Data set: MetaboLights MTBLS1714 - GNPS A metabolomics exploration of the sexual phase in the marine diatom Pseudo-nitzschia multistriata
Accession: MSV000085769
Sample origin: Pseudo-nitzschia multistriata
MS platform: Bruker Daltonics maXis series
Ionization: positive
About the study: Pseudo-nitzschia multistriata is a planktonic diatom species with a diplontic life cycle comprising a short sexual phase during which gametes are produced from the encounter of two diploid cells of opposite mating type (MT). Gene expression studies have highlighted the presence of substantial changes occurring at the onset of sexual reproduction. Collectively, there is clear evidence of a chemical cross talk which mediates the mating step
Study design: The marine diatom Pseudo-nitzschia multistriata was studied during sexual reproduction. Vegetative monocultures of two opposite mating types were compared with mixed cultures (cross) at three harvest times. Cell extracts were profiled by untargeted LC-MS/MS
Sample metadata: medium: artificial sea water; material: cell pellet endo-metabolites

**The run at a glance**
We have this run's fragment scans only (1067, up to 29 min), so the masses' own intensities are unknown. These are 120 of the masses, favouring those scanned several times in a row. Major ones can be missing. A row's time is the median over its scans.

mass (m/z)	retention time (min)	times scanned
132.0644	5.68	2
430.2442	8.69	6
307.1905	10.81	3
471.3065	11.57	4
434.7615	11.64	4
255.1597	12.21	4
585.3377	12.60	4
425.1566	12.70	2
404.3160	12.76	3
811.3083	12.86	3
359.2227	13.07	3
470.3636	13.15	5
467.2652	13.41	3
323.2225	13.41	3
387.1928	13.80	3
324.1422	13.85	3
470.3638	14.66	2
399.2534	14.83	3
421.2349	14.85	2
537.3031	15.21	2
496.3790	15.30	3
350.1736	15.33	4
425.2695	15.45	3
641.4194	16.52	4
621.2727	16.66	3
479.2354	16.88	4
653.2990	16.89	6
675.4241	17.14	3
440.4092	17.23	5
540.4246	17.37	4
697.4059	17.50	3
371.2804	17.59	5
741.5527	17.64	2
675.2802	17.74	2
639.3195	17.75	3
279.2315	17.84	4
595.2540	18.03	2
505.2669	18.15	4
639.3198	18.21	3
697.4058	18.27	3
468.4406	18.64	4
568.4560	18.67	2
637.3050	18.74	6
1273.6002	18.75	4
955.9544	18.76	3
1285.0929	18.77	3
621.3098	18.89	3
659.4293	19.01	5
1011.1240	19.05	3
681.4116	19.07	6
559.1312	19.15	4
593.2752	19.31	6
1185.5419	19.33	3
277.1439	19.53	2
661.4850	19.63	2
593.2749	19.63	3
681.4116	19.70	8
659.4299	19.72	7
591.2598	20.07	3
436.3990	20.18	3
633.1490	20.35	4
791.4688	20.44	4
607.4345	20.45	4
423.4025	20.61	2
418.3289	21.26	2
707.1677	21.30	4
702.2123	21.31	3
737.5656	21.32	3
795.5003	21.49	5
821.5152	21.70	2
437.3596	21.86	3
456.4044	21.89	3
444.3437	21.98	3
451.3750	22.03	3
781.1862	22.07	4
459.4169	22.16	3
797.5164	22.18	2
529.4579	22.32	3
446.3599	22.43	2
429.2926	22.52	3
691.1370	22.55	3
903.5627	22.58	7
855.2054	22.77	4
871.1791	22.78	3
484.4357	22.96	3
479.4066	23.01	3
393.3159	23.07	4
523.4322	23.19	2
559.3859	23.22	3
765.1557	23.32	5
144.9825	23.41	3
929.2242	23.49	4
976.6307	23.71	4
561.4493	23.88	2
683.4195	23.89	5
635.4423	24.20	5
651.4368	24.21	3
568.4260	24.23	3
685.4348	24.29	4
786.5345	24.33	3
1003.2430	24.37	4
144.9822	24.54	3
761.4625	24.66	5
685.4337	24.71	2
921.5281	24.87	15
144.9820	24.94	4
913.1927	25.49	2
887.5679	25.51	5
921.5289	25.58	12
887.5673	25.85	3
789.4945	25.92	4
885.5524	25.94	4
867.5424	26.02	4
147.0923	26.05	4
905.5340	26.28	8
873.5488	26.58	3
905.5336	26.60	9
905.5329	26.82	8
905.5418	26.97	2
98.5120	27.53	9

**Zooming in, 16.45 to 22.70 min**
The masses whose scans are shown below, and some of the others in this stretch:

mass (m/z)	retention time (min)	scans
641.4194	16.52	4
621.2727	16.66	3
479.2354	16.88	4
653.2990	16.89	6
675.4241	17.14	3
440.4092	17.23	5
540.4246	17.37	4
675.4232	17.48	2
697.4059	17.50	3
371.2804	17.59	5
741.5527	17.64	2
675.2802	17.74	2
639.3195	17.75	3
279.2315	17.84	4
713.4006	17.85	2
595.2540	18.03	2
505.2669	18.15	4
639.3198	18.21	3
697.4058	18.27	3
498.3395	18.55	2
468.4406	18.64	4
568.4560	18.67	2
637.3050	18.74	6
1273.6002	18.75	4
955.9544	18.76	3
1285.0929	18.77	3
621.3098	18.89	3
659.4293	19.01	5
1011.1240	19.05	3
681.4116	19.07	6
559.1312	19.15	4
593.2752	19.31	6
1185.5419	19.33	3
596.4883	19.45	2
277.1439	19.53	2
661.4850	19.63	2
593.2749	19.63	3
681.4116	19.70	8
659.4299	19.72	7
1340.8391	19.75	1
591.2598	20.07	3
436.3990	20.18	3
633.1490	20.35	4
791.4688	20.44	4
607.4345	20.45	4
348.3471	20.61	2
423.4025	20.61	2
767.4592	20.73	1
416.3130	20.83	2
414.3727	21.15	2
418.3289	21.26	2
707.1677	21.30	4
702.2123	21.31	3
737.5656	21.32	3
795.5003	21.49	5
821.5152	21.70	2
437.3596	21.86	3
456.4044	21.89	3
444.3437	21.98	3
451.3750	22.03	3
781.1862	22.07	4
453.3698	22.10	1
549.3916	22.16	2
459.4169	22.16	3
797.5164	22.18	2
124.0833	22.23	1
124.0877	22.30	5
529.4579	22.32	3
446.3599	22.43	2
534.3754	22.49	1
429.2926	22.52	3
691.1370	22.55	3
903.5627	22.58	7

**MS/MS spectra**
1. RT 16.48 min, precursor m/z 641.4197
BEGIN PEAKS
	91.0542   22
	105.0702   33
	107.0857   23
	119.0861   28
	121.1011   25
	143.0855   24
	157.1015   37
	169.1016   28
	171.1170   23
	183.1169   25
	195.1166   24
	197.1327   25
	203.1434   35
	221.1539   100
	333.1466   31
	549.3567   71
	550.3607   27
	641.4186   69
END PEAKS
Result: Likely formula C42H56O5 ([M+H]+, ion C42H57O5+). A better scan would help confirm this.
Fragment ions:
641.4186 C42H57O5+ (precursor)
549.3567 C35H49O5+ (C7H8 lost)
221.1539 C14H21O2+
203.1434 C14H19O+
197.1327 C15H17+
195.1166 C15H15+
183.1169 C14H15+
171.1170 C13H15+
169.1016 C13H13+
157.1015 C12H13+
143.0855 C11H11+
121.1011 C9H13+
119.0861 C9H11+
107.0857 C8H11+
105.0702 C8H9+
91.0542 C7H7+
Chance of each structure for C42H58O6 [M+H-H2O]+:
Fucoxanthin, CC(=O)OC1CC(C)(C)C(=C=CC(C)=CC=CC(C)=CC=CC=C(C)C=CC=C(C)C(=O)CC23OC2(C)CC(O)CC3(C)C)C(C)(O)C1, p=0.18
not listed, p=0.82

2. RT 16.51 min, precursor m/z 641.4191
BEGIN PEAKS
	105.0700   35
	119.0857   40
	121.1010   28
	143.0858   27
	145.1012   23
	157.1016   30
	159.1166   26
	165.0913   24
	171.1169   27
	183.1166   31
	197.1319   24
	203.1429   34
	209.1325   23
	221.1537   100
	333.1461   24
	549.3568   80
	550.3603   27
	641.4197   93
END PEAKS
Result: Likely formula C42H56O5 ([M+H]+, ion C42H57O5+). A better scan would help confirm this.
Fragment ions:
641.4197 C42H57O5+ (precursor)
549.3568 C35H49O5+ (C7H8 lost)
221.1537 C14H21O2+
209.1325 C16H17+
203.1429 C14H19O+
197.1319 C15H17+
183.1166 C14H15+
171.1169 C13H15+
165.0913 C10H13O2+
159.1166 C12H15+
157.1016 C12H13+
145.1012 C11H13+
143.0858 C11H11+
121.1010 C9H13+
119.0857 C9H11+
105.0700 C8H9+
Chance of each structure for C42H58O6 [M+H-H2O]+:
Fucoxanthin, CC(=O)OC1CC(C)(C)C(=C=CC(C)=CC=CC(C)=CC=CC=C(C)C=CC=C(C)C(=O)CC23OC2(C)CC(O)CC3(C)C)C(C)(O)C1, p=0.18
not listed, p=0.82

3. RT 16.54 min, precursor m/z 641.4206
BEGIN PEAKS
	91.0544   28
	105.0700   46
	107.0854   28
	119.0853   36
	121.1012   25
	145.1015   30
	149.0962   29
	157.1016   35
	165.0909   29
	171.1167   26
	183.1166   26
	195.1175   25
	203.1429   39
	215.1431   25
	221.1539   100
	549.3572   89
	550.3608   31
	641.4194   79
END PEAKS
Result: Likely formula C42H56O5 ([M+H]+, ion C42H57O5+). A better scan would help confirm this.
Fragment ions:
641.4194 C42H57O5+ (precursor)
549.3572 C35H49O5+ (C7H8 lost)
221.1539 C14H21O2+
215.1431 C15H19O+
203.1429 C14H19O+
195.1175 C15H15+
183.1166 C14H15+
171.1167 C13H15+
165.0909 C10H13O2+
157.1016 C12H13+
149.0962 C10H13O+
145.1015 C11H13+
121.1012 C9H13+
119.0853 C9H11+
107.0854 C8H11+
105.0700 C8H9+
91.0544 C7H7+
Chance of each structure for C42H58O6 [M+H-H2O]+:
Fucoxanthin, CC(=O)OC1CC(C)(C)C(=C=CC(C)=CC=CC(C)=CC=CC=C(C)C=CC=C(C)C(=O)CC23OC2(C)CC(O)CC3(C)C)C(C)(O)C1, p=0.18
not listed, p=0.82

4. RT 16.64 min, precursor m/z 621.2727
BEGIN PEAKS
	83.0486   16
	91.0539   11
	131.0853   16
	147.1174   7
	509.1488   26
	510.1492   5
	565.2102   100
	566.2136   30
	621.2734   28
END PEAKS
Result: Neutral losses: C4H8 to 565.2102. By mass alone: 147.1174 C11H15+, 131.0853 C10H11+, 91.0539 C7H7+. Candidate ion formulas, none certain: C26H46NaO15+ 0.46; C35H41O10+ 0.10.

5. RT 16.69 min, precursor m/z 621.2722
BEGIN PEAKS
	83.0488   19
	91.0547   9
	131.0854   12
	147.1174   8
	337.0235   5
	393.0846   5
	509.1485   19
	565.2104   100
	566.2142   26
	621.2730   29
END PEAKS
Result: Neutral losses: C4H8 to 565.2104. By mass alone: 147.1174 C11H15+, 131.0854 C10H11+, 91.0547 C7H7+. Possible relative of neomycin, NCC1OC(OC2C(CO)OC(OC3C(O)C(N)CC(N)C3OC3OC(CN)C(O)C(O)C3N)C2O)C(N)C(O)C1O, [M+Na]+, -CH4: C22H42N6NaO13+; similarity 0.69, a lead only.

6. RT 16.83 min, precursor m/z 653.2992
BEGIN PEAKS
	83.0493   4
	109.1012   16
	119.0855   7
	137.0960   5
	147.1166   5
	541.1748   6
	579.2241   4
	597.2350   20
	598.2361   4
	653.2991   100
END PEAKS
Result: Neutral losses: C4H8 to 597.2350. By mass alone: 147.1166 C11H15+, 119.0855 C9H11+, 109.1012 C8H13+, 83.0493 C5H7O+. Candidate ion formulas, none certain: C27H50NaO16+ 0.22.

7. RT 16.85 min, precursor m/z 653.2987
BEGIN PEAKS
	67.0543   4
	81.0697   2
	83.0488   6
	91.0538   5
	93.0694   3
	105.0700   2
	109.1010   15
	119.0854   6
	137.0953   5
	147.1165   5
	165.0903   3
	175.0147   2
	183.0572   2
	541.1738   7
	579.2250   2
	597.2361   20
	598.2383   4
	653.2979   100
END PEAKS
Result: Neutral losses: C4H8 to 597.2361. By mass alone: 147.1165 C11H15+, 119.0854 C9H11+, 109.1010 C8H13+, 105.0700 C8H9+, 93.0694 C7H9+, 91.0538 C7H7+, 81.0697 C6H9+, 67.0543 C5H7+.

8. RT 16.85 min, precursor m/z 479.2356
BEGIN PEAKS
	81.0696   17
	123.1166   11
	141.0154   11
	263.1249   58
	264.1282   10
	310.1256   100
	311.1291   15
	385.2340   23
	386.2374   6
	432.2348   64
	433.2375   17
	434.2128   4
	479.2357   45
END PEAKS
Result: Likely formula C22H36N2O8 ([M+Na]+, ion C22H36N2NaO8+). Likely class: Prenol lipids.
Fragment ions:
479.2357 C22H36N2NaO8+ (precursor)
385.2340 C19H33N2O6+ (C3H3NaO2 lost)
310.1256 C13H21NNaO6+ (C9H15NO2 lost)
141.0154 C4H6NaO4+
123.1166 C9H15+
81.0696 C6H9+

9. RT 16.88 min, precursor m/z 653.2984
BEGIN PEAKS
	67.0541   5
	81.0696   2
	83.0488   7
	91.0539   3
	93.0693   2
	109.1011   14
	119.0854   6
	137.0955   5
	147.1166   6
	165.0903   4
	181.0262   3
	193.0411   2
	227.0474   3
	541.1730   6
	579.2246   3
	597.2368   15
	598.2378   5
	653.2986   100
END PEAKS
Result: Neutral losses: C4H8 to 597.2368. By mass alone: 147.1166 C11H15+, 119.0854 C9H11+, 109.1011 C8H13+, 93.0693 C7H9+, 91.0539 C7H7+, 81.0696 C6H9+, 67.0541 C5H7+.

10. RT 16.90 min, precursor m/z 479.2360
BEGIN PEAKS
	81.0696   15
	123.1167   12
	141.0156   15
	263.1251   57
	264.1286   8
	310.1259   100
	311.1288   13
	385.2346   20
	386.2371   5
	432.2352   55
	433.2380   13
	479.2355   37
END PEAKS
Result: Likely formula C22H36N2O8 ([M+Na]+, ion C22H36N2NaO8+). Likely class: Prenol lipids.
Fragment ions:
479.2355 C22H36N2NaO8+ (precursor)
385.2346 C19H33N2O6+ (C3H3NaO2 lost)
310.1259 C13H21NNaO6+ (C9H15NO2 lost)
141.0156 C4H6NaO4+
123.1167 C9H15+
81.0696 C6H9+

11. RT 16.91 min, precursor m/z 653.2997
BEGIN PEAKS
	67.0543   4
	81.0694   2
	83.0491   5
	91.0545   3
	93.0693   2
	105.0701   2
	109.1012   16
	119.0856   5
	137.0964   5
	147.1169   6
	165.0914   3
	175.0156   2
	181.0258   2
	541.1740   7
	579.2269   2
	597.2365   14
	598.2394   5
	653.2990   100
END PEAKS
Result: Neutral losses: C4H8 to 597.2365. By mass alone: 147.1169 C11H15+, 137.0964 C9H13O+, 119.0856 C9H11+, 109.1012 C8H13+, 105.0701 C8H9+, 93.0693 C7H9+, 91.0545 C7H7+, 81.0694 C6H9+, 67.0543 C5H7+. Candidate ion formulas, none certain: C27H50NaO16+ 0.47.

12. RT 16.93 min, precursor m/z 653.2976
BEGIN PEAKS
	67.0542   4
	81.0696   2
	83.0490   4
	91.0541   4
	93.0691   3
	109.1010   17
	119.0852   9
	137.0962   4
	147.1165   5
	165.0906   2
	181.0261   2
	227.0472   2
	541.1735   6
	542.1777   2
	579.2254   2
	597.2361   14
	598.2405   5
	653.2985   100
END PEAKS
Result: Neutral losses: C4H8 to 597.2361. By mass alone: 147.1165 C11H15+, 119.0852 C9H11+, 109.1010 C8H13+, 91.0541 C7H7+, 81.0696 C6H9+, 67.0542 C5H7+.

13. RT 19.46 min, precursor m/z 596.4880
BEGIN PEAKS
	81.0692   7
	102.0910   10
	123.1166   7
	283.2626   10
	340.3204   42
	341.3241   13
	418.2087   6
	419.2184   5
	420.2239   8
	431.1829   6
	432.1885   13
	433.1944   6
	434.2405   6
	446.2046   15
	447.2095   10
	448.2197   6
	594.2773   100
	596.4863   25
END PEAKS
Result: By mass alone: 123.1166 C9H15+, 81.0692 C6H9+.

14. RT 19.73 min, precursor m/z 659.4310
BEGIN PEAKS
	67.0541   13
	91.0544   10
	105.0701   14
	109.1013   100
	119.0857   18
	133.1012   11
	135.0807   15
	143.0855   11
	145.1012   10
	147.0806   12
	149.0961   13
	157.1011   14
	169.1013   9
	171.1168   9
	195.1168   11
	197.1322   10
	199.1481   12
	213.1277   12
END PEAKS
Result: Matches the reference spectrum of Fucoxanthin. Formula C42H58O6, ion [M+H]+, structure C12(CC(=O)C(C)=CC=CC(C)=CC=CC=C(C)C=CC=C(C)C=C=C3C(C)(C)CC(OC(C)=O)CC3(C)O)OC1(C)CC(O)CC2(C)C. (Lipids and lipid-like molecules / Prenol lipids).
Fragment ions:
213.1277 C15H17O+
199.1481 C15H19+
197.1322 C15H17+
195.1168 C15H15+
171.1168 C13H15+
169.1013 C13H13+
157.1011 C12H13+
149.0961 C10H13O+
147.0806 C10H11O+
145.1012 C11H13+
143.0855 C11H11+
135.0807 C9H11O+
133.1012 C10H13+
119.0857 C9H11+
109.1013 C8H13+
105.0701 C8H9+
91.0544 C7H7+
67.0541 C5H7+

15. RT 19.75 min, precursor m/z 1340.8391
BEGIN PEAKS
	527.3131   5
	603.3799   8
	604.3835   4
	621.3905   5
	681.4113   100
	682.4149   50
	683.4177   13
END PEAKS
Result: Best ion formula, uncertain: C84H116NaO12+. What was isolated is the M+1 isotope of that ion.

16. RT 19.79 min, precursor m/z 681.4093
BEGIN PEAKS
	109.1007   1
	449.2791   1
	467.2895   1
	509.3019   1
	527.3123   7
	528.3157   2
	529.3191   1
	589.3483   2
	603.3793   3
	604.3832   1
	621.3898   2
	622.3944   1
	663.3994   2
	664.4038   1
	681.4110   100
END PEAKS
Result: Appears at about the same time as scan 14, and the two masses fit one molecule, C42H58O6, as [M+H]+ there and [M+Na]+ here. So this ion is probably C42H58NaO6+.
Fragment ions:
681.4110 C42H58NaO6+ (precursor)
663.3994 C42H56NaO5+ (H2O lost)
621.3898 C40H54NaO4+ (C2H4O2 lost)
603.3793 C40H52NaO3+ (C2H6O3 lost)
589.3483 C35H50NaO6+ (C7H8 lost)
527.3123 C33H44NaO4+ (C9H14O2 lost)
509.3019 C33H42NaO3+ (C9H16O3 lost)
109.1007 C8H13+

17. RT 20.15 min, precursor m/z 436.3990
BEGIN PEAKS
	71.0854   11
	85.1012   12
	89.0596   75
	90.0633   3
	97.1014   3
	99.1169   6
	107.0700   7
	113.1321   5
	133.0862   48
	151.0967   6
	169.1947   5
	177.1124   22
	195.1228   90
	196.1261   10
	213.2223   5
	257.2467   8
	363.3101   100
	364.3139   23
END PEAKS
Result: Likely formula C24H50O5 ([M+NH4]+, ion C24H54NO5+). Likely class: Organooxygen compounds.
Fragment ions:
363.3101 C20H43O5+ (C4H11N lost)
213.2223 C14H29O+
195.1228 C8H19O5+
169.1947 C12H25+
151.0967 C6H15O4+
113.1321 C8H17+
107.0700 C4H11O3+
99.1169 C7H15+
85.1012 C6H13+
71.0854 C5H11+

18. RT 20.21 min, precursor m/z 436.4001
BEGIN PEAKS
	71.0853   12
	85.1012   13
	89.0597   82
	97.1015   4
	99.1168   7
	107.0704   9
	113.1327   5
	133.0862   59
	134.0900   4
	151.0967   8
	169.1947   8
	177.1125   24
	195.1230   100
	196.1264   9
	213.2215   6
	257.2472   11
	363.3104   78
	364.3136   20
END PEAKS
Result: Likely formula C24H50O5 ([M+NH4]+, ion C24H54NO5+). Likely class: Organooxygen compounds.
Fragment ions:
363.3104 C20H43O5+ (C4H11N lost)
213.2215 C14H29O+
195.1230 C8H19O5+
169.1947 C12H25+
151.0967 C6H15O4+
113.1327 C8H17+
107.0704 C4H11O3+
99.1168 C7H15+
85.1012 C6H13+
71.0853 C5H11+

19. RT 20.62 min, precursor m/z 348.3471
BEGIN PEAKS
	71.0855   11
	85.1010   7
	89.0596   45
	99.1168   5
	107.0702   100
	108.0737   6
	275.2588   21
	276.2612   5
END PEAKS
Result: Likely formula C20H42O3 ([M+NH4]+, ion C20H46NO3+). Likely class: Organooxygen compounds.
Fragment ions:
275.2588 C16H35O3+ (C4H11N lost)
107.0702 C4H11O3+
99.1168 C7H15+
85.1010 C6H13+
71.0855 C5H11+

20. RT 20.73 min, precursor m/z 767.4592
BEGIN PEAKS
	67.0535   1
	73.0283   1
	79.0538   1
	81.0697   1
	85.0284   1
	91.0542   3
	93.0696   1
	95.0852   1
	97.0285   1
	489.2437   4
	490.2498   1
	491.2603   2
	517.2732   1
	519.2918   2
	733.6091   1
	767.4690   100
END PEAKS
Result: By mass alone: 97.0285 C5H5O2+, 95.0852 C7H11+, 93.0696 C7H9+, 91.0542 C7H7+, 85.0284 C4H5O2+, 81.0697 C6H9+, 79.0538 C6H7+, 73.0283 C3H5O2+, 67.0535 C5H7+.

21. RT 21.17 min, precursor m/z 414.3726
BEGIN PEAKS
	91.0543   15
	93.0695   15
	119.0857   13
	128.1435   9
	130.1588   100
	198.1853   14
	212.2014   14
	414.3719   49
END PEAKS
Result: Likely formula C28H47NO ([M+H]+, ion C28H48NO+).
Fragment ions:
414.3719 C28H48NO+ (precursor)
212.2014 C13H26NO+
198.1853 C12H24NO+
130.1588 C8H20N+
128.1435 C8H18N+
119.0857 C9H11+
93.0695 C7H9+
91.0543 C7H7+
Chance of each structure for C28H47NO [M+H]+:
CCC=CCC=CCC=CCC=CCC=CCCCC(=O)N(CCCC)CCCC (in silico), p=0.14
CCC=CCC=CCC=CCC=CCC=CCCCC(=O)NCCCCCCCC (in silico), p=0.06
not listed, p=0.80

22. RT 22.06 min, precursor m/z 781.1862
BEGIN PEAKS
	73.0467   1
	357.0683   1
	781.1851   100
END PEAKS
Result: Likely siloxane background ion.

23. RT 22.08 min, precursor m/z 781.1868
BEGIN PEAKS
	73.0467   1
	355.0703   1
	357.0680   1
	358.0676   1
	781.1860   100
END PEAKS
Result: Likely siloxane background ion. A better scan would help confirm this.

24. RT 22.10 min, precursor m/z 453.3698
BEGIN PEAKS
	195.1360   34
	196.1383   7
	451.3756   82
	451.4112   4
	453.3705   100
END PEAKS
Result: Likely formula C29H50O2 ([M+Na]+, ion C29H50NaO2+).

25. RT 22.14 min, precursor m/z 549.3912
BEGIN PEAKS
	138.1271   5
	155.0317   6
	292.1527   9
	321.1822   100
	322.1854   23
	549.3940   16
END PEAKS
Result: Likely formula C34H54O4 ([M+Na]+, ion C34H54NaO4+).
Fragment ions:
549.3940 C34H54NaO4+ (precursor)
321.1822 C20H26NaO2+
155.0317 C5H8NaO4+
Chance of each structure for C34H54O4 [M+Na]+:
CCCCCCCCCCCCCC(=O)OC12CC(C)C3C4C=C(C)C(=O)C4CC(CO)=CC3C1C2(C)C, p=0.12
CCCCCCCCCCCCCC(=O)OCC(C)C1=C2C3=CC=C(C=O)CC(O)C3(C)CCC2(C)CC1 (in silico), p=0.07
not listed, p=0.81

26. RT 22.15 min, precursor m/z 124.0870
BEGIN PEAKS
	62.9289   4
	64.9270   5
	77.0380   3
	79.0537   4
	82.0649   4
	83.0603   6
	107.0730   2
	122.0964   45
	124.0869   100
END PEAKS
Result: Best ion formula, uncertain: C6H10N3+.

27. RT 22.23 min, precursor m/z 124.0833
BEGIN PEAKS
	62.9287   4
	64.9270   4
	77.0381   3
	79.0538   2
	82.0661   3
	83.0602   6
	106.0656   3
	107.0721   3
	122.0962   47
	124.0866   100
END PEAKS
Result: Unassigned.

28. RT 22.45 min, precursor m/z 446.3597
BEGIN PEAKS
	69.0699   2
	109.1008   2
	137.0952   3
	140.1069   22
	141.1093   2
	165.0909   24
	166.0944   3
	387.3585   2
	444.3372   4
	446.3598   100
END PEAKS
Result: Candidate ion formulas, none certain: C23H48N3O5+ 0.61. If right, neutral C23H47N3O5, [M+H]+. Under C23H48N3O5+: assigned ions: 387.3585 C22H47N2O3+, 165.0909 C10H13O2+, 140.1069 C8H14NO+, 109.1008 C8H13+, 69.0699 C5H9+.

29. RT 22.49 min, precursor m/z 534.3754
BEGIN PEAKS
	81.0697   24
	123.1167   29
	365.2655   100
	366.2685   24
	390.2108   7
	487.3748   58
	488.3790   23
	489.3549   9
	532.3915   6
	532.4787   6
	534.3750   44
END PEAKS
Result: Best ion formula, uncertain: C29H53NNaO6+.
Fragment ions:
534.3750 C29H53NNaO6+ (precursor)
489.3549 C28H50NaO5+ (CH3NO lost)
365.2655 C20H38NaO4+ (C9H15NO2 lost)
123.1167 C9H15+
81.0697 C6H9+

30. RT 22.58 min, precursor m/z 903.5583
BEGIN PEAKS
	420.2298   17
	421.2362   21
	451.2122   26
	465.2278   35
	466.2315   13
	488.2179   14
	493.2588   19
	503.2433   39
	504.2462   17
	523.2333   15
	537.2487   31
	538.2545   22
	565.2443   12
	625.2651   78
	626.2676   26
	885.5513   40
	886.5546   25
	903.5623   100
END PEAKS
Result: Best ion formula, uncertain: C55H75N4O7+. Likely class: Tetrapyrroles and derivatives. A better scan would help confirm this.
Fragment ions:
903.5623 C55H75N4O7+ (precursor)
885.5513 C55H73N4O6+ (H2O lost)
625.2651 C35H37N4O7+
565.2443 C33H33N4O5+
538.2545 C29H36N3O7+
537.2487 C32H33N4O4+
523.2333 C31H31N4O4+
488.2179 C28H30N3O5+
420.2298 C25H30N3O3+
Chance of each structure for C55H74N4O7 [M+H]+:
C=Cc1c(C)c2cc3nc(c4c5nc(cc6[nH]c(cc1[nH]2)c(C)c6CC)C(C)=C5C(=O)OC4(O)C(=O)OC)C(CCC(=O)OCC=C(C)CCCC(C)CCCC(C)CCCC(C)C)C3C, p=0.26
CCC1=C(C)C2=NC1=CC1=C(C)C3=C(O)C(O)(C(=O)OC)C(=C4NC(=CC5=NC(=C2)C(C(C)=O)=C5C)C(C)C4CCC(=O)OCC=C(C)CCCC(C)CCCC(C)CCCC(C)C)C3=N1, p=0.04
not listed, p=0.70

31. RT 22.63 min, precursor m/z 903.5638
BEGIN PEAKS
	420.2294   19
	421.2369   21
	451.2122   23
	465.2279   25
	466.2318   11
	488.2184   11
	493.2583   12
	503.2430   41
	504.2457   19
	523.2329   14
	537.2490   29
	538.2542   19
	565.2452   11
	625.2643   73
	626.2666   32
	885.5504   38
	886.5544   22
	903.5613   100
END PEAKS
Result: Likely formula C55H74N4O7 ([M+H]+, ion C55H75N4O7+). Likely class: Tetrapyrroles and derivatives.
Fragment ions:
903.5613 C55H75N4O7+ (precursor)
885.5504 C55H73N4O6+ (H2O lost)
625.2643 C35H37N4O7+
565.2452 C33H33N4O5+
538.2542 C29H36N3O7+
537.2490 C32H33N4O4+
523.2329 C31H31N4O4+
488.2184 C28H30N3O5+
421.2369 C27H33O4+
420.2294 C25H30N3O3+
Chance of each structure for C55H74N4O7 [M+H]+:
C=Cc1c(C)c2cc3nc(c4c5nc(cc6[nH]c(cc1[nH]2)c(C)c6CC)C(C)=C5C(=O)OC4(O)C(=O)OC)C(CCC(=O)OCC=C(C)CCCC(C)CCCC(C)CCCC(C)C)C3C, p=0.41
CCC1=C(C)C2=NC1=CC1=C(C)C3=C(O)C(O)(C(=O)OC)C(=C4NC(=CC5=NC(=C2)C(C(C)=O)=C5C)C(C)C4CCC(=O)OCC=C(C)CCCC(C)CCCC(C)CCCC(C)C)C3=N1, p=0.06
not listed, p=0.53

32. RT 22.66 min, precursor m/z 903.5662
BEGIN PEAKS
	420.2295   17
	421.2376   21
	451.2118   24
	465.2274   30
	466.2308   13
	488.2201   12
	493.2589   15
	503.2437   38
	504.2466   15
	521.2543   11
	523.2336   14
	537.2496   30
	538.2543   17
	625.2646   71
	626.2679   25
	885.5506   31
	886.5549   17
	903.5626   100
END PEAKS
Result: Likely formula C55H74N4O7 ([M+H]+, ion C55H75N4O7+). Likely class: Tetrapyrroles and derivatives.
Fragment ions:
903.5626 C55H75N4O7+ (precursor)
885.5506 C55H73N4O6+ (H2O lost)
625.2646 C35H37N4O7+
538.2543 C29H36N3O7+
537.2496 C32H33N4O4+
523.2336 C31H31N4O4+
420.2295 C25H30N3O3+
Chance of each structure for C55H74N4O7 [M+H]+:
C=Cc1c(C)c2cc3nc(c4c5nc(cc6[nH]c(cc1[nH]2)c(C)c6CC)C(C)=C5C(=O)OC4(O)C(=O)OC)C(CCC(=O)OCC=C(C)CCCC(C)CCCC(C)CCCC(C)C)C3C, p=0.41
CCC1=C(C)C2=NC1=CC1=C(C)C3=C(O)C(O)(C(=O)OC)C(=C4NC(=CC5=NC(=C2)C(C(C)=O)=C5C)C(C)C4CCC(=O)OCC=C(C)CCCC(C)CCCC(C)CCCC(C)C)C3=N1, p=0.06
not listed, p=0.53

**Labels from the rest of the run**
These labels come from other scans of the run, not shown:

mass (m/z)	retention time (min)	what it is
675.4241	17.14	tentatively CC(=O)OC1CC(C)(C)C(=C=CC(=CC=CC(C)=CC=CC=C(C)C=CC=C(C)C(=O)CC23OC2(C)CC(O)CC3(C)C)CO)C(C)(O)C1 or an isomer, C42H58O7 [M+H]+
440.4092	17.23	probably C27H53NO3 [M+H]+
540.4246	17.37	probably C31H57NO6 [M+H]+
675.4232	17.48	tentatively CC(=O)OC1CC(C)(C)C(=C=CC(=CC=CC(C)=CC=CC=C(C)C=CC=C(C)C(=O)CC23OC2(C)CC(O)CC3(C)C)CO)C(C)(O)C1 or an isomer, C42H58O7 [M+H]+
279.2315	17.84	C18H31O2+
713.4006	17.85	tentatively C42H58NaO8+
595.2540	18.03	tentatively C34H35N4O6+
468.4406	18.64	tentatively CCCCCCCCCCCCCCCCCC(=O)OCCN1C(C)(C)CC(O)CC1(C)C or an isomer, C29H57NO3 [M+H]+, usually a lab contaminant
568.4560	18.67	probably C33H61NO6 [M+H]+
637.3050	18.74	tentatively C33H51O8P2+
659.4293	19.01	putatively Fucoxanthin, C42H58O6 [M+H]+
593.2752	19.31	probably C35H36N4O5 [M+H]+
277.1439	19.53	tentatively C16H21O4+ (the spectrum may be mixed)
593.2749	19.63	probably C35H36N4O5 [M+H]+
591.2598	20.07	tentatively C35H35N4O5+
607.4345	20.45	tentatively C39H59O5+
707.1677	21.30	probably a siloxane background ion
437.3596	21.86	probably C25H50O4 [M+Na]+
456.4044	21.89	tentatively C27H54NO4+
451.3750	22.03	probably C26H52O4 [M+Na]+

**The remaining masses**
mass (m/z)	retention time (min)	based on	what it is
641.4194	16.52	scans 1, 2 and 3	probably C42H56O5 [M+H]+
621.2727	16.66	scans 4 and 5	not assigned
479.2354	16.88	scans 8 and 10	probably C22H36N2O8 [M+Na]+
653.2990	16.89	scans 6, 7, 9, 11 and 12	not assigned
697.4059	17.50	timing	probably [M+Na]+ of the molecule that gives 675.4232 (C42H58O7)
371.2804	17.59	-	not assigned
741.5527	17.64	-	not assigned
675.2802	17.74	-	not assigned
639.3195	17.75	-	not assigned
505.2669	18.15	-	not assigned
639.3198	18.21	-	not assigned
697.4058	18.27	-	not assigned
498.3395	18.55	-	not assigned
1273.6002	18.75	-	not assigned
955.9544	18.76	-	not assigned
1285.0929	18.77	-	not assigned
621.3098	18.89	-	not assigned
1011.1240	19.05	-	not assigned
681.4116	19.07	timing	probably [M+Na]+ of the molecule that gives 659.4293 (putatively Fucoxanthin)
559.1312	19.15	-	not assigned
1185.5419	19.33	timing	probably [2M+H]+ of the molecule that gives 593.2752 (C35H36N4O5)
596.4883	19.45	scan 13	not assigned
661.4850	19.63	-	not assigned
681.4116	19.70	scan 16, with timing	probably [M+Na]+ of the molecule that gives 659.4299 (putatively Fucoxanthin)
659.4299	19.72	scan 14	putatively Fucoxanthin, C42H58O6 [M+H]+
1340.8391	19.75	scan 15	perhaps an isotope peak of C84H116NaO12+
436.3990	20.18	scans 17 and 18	probably C24H50O5 [M+NH4]+, in a PEG-type series, so probably a contaminant
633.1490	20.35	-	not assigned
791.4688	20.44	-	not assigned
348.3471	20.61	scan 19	probably C20H42O3 [M+NH4]+, in a PEG-type series, so probably a contaminant
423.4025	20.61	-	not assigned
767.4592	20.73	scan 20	not assigned
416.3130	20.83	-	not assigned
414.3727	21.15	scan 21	probably C28H47NO [M+H]+
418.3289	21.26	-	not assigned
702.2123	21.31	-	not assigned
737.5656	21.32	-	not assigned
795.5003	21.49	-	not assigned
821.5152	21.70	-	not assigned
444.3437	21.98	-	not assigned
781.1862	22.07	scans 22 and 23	probably a siloxane background ion
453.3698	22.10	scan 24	probably C29H50O2 [M+Na]+
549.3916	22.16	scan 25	probably C34H54O4 [M+Na]+
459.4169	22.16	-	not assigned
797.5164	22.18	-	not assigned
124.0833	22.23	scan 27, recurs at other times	not assigned (perhaps background, or a peak's tail)
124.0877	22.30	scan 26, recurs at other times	tentatively C6H10N3+ (perhaps background, or a peak's tail)
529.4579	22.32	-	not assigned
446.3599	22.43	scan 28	not assigned
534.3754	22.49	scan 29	tentatively C29H53NNaO6+
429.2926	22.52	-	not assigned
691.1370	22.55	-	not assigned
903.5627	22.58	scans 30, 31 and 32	probably C55H74N4O7 [M+H]+

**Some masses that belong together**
- At 17.48 min, 2 masses probably come from one molecule, tentatively CC(=O)OC1CC(C)(C)C(=C=CC(=CC=CC(C)=CC=CC=C(C)C=CC=C(C)C(=O)CC23OC2(C)CC(O)CC3(C)C)CO)C(C)(O)C1 or an isomer (C42H58O7): 675.4232 [M+H]+ and 697.4059 [M+Na]+.
- At 19.01 min, 2 masses probably come from one molecule, putatively Fucoxanthin (C42H58O6): 659.4293 [M+H]+ and 681.4116 [M+Na]+.
- At 19.31 min, 2 masses probably come from one molecule, C35H36N4O5: 593.2752 [M+H]+ and 1185.5419 [2M+H]+.
- At 19.72 min, 2 masses probably come from one molecule, putatively Fucoxanthin (C42H58O6): 659.4299 [M+H]+ and 681.4116 [M+Na]+.